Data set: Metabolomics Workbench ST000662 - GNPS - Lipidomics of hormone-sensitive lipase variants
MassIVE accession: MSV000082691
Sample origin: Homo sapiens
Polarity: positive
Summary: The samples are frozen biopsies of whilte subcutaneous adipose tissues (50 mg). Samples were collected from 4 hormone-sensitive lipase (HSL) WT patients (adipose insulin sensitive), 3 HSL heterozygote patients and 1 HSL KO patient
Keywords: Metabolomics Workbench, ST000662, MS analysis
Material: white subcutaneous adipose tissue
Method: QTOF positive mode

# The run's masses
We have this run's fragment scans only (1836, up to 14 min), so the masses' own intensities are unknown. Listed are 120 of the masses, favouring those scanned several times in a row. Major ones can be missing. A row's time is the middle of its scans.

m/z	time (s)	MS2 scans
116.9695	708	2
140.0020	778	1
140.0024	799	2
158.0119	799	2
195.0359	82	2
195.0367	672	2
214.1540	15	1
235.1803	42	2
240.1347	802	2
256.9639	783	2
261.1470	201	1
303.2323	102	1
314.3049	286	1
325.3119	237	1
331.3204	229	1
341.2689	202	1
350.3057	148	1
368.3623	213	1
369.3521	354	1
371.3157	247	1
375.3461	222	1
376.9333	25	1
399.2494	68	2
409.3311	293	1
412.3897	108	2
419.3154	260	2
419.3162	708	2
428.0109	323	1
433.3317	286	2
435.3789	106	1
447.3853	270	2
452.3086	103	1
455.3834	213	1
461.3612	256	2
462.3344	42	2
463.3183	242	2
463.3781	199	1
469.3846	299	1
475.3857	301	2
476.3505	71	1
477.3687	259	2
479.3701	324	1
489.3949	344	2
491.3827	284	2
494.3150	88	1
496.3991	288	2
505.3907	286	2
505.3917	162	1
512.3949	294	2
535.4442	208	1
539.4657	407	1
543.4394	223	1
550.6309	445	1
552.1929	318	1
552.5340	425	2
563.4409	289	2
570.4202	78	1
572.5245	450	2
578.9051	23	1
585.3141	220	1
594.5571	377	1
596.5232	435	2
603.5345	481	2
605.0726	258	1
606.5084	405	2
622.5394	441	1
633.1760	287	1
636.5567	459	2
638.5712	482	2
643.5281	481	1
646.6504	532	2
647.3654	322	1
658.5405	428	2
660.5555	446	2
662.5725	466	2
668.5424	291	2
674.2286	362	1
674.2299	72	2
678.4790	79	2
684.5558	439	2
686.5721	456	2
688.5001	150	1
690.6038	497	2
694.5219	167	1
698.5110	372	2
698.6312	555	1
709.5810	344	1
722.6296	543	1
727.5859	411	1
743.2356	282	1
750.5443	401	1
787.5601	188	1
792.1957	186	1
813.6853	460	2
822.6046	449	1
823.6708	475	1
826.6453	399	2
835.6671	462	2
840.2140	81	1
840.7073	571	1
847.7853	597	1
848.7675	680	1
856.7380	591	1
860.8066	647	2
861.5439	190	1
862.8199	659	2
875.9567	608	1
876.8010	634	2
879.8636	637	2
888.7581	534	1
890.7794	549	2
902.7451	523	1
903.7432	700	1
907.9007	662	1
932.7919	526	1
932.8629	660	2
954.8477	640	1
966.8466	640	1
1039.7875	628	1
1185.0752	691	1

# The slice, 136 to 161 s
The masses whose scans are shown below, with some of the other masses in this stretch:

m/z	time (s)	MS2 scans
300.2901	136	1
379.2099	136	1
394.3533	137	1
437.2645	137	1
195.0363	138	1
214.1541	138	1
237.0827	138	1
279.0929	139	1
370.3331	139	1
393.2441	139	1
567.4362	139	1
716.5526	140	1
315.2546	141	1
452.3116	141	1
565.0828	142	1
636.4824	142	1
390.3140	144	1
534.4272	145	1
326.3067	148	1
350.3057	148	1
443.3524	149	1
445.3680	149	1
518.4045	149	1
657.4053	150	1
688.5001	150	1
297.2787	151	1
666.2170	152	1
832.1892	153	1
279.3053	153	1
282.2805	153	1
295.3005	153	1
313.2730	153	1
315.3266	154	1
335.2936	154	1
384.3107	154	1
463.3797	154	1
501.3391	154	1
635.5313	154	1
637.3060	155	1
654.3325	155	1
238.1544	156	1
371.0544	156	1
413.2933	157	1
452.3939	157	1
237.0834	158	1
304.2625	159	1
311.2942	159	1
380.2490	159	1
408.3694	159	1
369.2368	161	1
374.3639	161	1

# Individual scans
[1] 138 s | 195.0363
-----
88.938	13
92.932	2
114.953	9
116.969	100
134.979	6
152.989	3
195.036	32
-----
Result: Likely inorganic or metal-containing ion. Confidence 0.80.

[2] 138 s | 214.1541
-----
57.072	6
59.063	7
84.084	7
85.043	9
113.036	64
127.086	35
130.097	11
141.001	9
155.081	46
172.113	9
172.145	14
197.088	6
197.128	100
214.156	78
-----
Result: Tentative composition C10H20N3O2+. The call may need more than this one scan.

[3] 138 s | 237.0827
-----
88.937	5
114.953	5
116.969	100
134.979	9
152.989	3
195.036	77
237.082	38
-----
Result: Likely inorganic or metal-containing ion. Confidence 0.93.

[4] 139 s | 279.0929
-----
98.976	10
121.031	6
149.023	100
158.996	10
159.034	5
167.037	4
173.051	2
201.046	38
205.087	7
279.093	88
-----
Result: Composition C18H16OP+; not identified further.

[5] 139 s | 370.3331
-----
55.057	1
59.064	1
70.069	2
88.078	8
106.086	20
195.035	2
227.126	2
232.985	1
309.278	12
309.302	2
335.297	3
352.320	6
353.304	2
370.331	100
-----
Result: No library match. No confident formula. Precursor loses H2O + NH3 to 335.297. By mass alone: 106.086 C4H12NO2+.

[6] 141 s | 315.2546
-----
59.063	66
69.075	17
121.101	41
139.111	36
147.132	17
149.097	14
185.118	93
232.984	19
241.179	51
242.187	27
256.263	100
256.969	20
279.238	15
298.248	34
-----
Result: Tentative composition C18H35O4+.

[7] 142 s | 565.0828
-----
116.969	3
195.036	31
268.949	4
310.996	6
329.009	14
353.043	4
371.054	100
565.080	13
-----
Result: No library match. Tentative formulas, best first: C16H27N2O16P2+, score 0.19.

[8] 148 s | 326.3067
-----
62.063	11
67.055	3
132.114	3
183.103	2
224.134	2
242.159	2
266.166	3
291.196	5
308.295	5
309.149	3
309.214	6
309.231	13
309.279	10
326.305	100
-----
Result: Tentative composition C20H40NO2+.

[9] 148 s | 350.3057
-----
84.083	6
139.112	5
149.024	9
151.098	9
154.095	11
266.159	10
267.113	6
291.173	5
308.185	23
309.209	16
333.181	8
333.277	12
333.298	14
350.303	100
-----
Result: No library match. No confident formula.

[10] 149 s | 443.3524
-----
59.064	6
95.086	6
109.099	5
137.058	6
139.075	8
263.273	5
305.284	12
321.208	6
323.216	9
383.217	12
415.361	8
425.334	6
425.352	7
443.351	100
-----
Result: Tentative composition C29H47O3+.

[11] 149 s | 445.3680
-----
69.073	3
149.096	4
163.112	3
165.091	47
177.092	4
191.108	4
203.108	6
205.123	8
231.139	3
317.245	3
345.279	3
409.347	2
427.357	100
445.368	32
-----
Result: Composition C29H49O3+; not identified further. Confidence 1.00. Class: Prenol lipids.
Annotated peaks: 149.096: C10H13O+ | 165.091: C10H13O2+ | 203.108: C13H15O2+ | 205.123: C13H17O2+ | 427.357: C29H47O2+ (H2O lost) | 445.368: C29H49O3+ precursor

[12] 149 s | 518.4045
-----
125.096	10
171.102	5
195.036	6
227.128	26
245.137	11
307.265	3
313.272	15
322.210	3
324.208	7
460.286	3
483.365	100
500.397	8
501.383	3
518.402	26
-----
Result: Tentative composition C28H56NO7+. The call may need more than this one scan.

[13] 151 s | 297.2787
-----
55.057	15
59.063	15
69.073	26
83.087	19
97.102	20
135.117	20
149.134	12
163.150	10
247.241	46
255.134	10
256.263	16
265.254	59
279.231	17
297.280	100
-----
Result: A weak lead: FA 18:1 methyl ester, C19H36O2, [M+H]+.

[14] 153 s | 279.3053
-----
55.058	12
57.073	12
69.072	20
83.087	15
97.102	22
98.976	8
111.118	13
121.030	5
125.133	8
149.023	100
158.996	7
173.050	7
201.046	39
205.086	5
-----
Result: Composition C20H39+; not identified further. Much of the strong signal is not assigned to this ion.

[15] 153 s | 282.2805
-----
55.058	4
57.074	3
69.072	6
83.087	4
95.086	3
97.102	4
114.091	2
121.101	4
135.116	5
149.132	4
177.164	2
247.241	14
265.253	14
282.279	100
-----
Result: C18H36NO+; most likely C18H35NO as [M+H]+. No structure assigned. Confidence 0.90. Class: Fatty Acyls.
Annotated peaks: 95.086: C7H11+ | 97.102: C7H13+ | 114.091: C6H12NO+ | 121.101: C9H13+ | 135.116: C10H15+ | 149.132: C11H17+ | 265.253: C18H33O+ (NH3 lost) | 282.279: C18H36NO+ precursor

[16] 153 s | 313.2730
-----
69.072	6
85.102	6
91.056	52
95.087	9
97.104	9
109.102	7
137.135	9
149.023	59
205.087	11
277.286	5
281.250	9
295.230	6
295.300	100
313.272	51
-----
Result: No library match. No confident formula. By mass alone: 109.102 C8H13+, 85.102 C6H13+.

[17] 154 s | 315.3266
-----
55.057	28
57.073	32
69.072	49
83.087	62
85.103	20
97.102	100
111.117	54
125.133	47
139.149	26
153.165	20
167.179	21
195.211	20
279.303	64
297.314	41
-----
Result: Tentative composition C20H43O2+. This ion alone may not settle the call.

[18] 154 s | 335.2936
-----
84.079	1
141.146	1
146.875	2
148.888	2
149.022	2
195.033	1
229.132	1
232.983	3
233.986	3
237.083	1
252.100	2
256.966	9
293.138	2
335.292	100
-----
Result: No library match. No confident formula.

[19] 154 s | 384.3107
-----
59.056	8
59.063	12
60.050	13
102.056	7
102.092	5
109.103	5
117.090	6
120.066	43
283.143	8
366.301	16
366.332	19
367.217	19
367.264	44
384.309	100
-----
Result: Tentative composition C22H42NO4+.

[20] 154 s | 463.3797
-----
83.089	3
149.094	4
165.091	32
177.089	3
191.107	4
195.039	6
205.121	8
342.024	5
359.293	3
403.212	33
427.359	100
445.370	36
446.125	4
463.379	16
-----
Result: Tentative composition C29H51O4+. A better scan would help confirm this. Confidence 0.76.
Annotated peaks: 165.091: C10H13O2+ | 427.359: C29H47O2+ (2 H2O lost) | 445.370: C29H49O3+ (H2O lost) | 463.379: C29H51O4+ precursor
Candidates for C29H50O4 [M+H]+, with the chance of each: 0.27 Cc1c(C)c2c(c(C)c1O)CCC(C)(CCCC(C)CCCC(C)(O)CCCC(C)(C)O)O2 | 0.07 CC1=C(C)C(=O)C(CCC(C)(O)CCCC(C)CCCC(C)CCCC(C)(C)O)=C(C)C1=O | 0.07 Cc1c(C)c2c(c(C)c1O)CCC(C)(CCCC(C)CC(O)CC(C)CCCC(C)(C)O)O2 | 0.03 Cc1c(C)c2c(c(C)c1O)CC(O)C(C)(CCCC(C)CCCC(C)CCCC(C)CO)O2 (in silico) | 0.56 other

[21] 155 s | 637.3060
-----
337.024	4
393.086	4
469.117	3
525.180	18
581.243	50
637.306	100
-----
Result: Tentative composition C33H51O8P2+. This ion alone may not settle the call. Confidence 0.76.
Annotated peaks: 337.024: C11H15O8P2+ | 393.086: C15H23O8P2+ | 469.117: C21H27O8P2+ | 525.180: C25H35O8P2+ | 581.243: C29H43O8P2+ (C4H8 lost) | 637.306: C33H51O8P2+ precursor

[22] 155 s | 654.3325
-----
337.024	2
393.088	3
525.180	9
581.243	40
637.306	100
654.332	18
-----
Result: [M+NH4]+ of C33H50O8P2; best candidate, uncertain: CC(C)(C)c1ccc(OP2(=O)OCC3(CO2)COP(=O)(Oc2ccc(C(C)(C)C)cc2C(C)(C)C)OC3)c(C(C)(C)C)c1. Confidence 0.63.
Annotated peaks: 525.180: C25H35O8P2+ | 581.243: C29H43O8P2+ (C4H11N lost) | 637.306: C33H51O8P2+ (NH3 lost) | 654.332: C33H54NO8P2+ precursor
Candidates for C33H50O8P2 [M+NH4]+, with the chance of each: 0.63 CC(C)(C)c1ccc(OP2(=O)OCC3(CO2)COP(=O)(Oc2ccc(C(C)(C)C)cc2C(C)(C)C)OC3)c(C(C)(C)C)c1 | 0.37 other

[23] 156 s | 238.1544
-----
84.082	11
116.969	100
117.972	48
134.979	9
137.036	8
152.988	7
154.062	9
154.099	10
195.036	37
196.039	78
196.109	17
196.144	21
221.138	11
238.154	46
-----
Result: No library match. No confident formula. Precursor loses C2H2O to 196.144, C3H6 to 196.109. By mass alone: 84.082 C5H10N+.

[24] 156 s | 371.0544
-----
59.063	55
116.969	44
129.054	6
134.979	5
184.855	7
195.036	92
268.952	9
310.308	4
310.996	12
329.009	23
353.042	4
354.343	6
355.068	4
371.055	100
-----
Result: Likely metal adduct ion. A better scan would help confirm this. Confidence 0.76.

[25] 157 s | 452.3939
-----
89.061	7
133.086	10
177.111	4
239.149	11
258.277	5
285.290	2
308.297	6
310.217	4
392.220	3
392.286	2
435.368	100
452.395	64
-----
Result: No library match. No confident formula. Precursor loses NH3 to 435.368. By mass alone: 89.061 C4H9O2+.

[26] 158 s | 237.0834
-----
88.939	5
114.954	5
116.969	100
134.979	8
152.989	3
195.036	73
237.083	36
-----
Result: Likely inorganic or metal-containing ion. Confidence 0.93.

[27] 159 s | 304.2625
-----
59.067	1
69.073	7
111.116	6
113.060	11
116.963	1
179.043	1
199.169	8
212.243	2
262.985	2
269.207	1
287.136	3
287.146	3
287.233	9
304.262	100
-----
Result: Tentative composition C18H35NNaO+. This ion alone may not settle the call.

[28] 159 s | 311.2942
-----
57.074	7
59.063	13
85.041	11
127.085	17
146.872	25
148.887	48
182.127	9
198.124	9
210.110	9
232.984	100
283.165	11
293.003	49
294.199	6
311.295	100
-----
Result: Tentative composition C20H39O2+. Much of the strong signal is not assigned to this ion.

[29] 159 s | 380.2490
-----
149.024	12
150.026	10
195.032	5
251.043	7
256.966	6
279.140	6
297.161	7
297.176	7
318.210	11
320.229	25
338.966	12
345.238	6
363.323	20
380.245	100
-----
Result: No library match. No confident formula. Precursor loses C2H4O2 to 320.229.

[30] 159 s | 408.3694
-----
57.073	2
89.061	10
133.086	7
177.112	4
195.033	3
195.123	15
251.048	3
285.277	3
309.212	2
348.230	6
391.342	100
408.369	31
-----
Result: Tentatively 2-[2-[2-(2-tetradecoxyethoxy)ethoxy]ethoxy]ethanol, CCCCCCCCCCCCCCOCCOCCOCCOCCO or a related isomer (C22H46O5, [M+NH4]+). Confidence 0.60.
Annotated peaks: 195.123: C8H19O5+ | 391.342: C22H47O5+ (NH3 lost) | 408.369: C22H50NO5+ precursor

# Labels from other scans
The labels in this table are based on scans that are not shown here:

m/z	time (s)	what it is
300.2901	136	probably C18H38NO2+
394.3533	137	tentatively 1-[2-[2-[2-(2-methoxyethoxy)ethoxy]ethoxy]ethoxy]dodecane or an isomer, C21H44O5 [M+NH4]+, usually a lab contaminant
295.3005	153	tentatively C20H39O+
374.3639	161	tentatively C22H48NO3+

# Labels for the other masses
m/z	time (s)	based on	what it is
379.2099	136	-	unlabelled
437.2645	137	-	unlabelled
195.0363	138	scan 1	probably an inorganic or metal-containing ion
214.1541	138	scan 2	tentatively C10H20N3O2+
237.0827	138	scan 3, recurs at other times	probably an inorganic or metal-containing ion (perhaps background, or a peak's tail)
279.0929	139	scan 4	probably C18H16OP+
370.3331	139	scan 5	unlabelled
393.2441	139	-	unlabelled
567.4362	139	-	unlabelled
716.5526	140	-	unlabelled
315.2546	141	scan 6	tentatively C18H35O4+
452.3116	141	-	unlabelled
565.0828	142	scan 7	unlabelled
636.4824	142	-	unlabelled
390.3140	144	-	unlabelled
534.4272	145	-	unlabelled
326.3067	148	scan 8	tentatively C20H40NO2+
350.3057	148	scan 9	unlabelled
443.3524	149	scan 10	tentatively C29H47O3+
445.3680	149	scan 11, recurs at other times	C29H49O3+ (perhaps background, or a peak's tail)
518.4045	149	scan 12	tentatively C28H56NO7+
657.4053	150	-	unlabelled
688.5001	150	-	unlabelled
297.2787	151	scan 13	tentatively FA 18:1 methyl ester, C19H36O2 [M+H]+
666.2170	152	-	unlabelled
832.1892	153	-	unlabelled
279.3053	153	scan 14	probably C20H39+ (the spectrum may be mixed)
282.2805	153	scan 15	probably C18H35NO [M+H]+
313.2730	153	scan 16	unlabelled
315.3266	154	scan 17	tentatively C20H43O2+
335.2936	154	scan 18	unlabelled
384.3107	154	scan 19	tentatively C22H42NO4+
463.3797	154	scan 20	tentatively C29H51O4+
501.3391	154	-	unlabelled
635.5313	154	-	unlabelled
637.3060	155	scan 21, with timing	probably [M+H]+ of the molecule that gives 654.3325 (C33H50O8P2), usually a lab contaminant
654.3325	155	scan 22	tentatively CC(C)(C)c1ccc(OP2(=O)OCC3(CO2)COP(=O)(Oc2ccc(C(C)(C)C)cc2C(C)(C)C)OC3)c(C(C)(C)C)c1, C33H50O8P2 [M+NH4]+, usually a lab contaminant
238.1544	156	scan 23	unlabelled
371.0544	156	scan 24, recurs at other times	probably a metal adduct ion (perhaps background, or a peak's tail)
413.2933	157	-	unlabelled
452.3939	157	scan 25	unlabelled
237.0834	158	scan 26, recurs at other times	probably an inorganic or metal-containing ion (perhaps background, or a peak's tail)
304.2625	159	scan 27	tentatively C18H35NNaO+
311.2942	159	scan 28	tentatively C20H39O2+ (the spectrum may be mixed)
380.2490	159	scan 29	unlabelled
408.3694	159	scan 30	tentatively 2-[2-[2-(2-tetradecoxyethoxy)ethoxy]ethoxy]ethanol or an isomer, C22H46O5 [M+NH4]+, usually a lab contaminant
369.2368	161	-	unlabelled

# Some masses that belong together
- At 155 s, 2 masses probably come from one molecule, tentatively CC(C)(C)c1ccc(OP2(=O)OCC3(CO2)COP(=O)(Oc2ccc(C(C)(C)C)cc2C(C)(C)C)OC3)c(C(C)(C)C)c1 (C33H50O8P2), usually a lab contaminant: 654.3325 [M+NH4]+ and 637.3060 [M+H]+.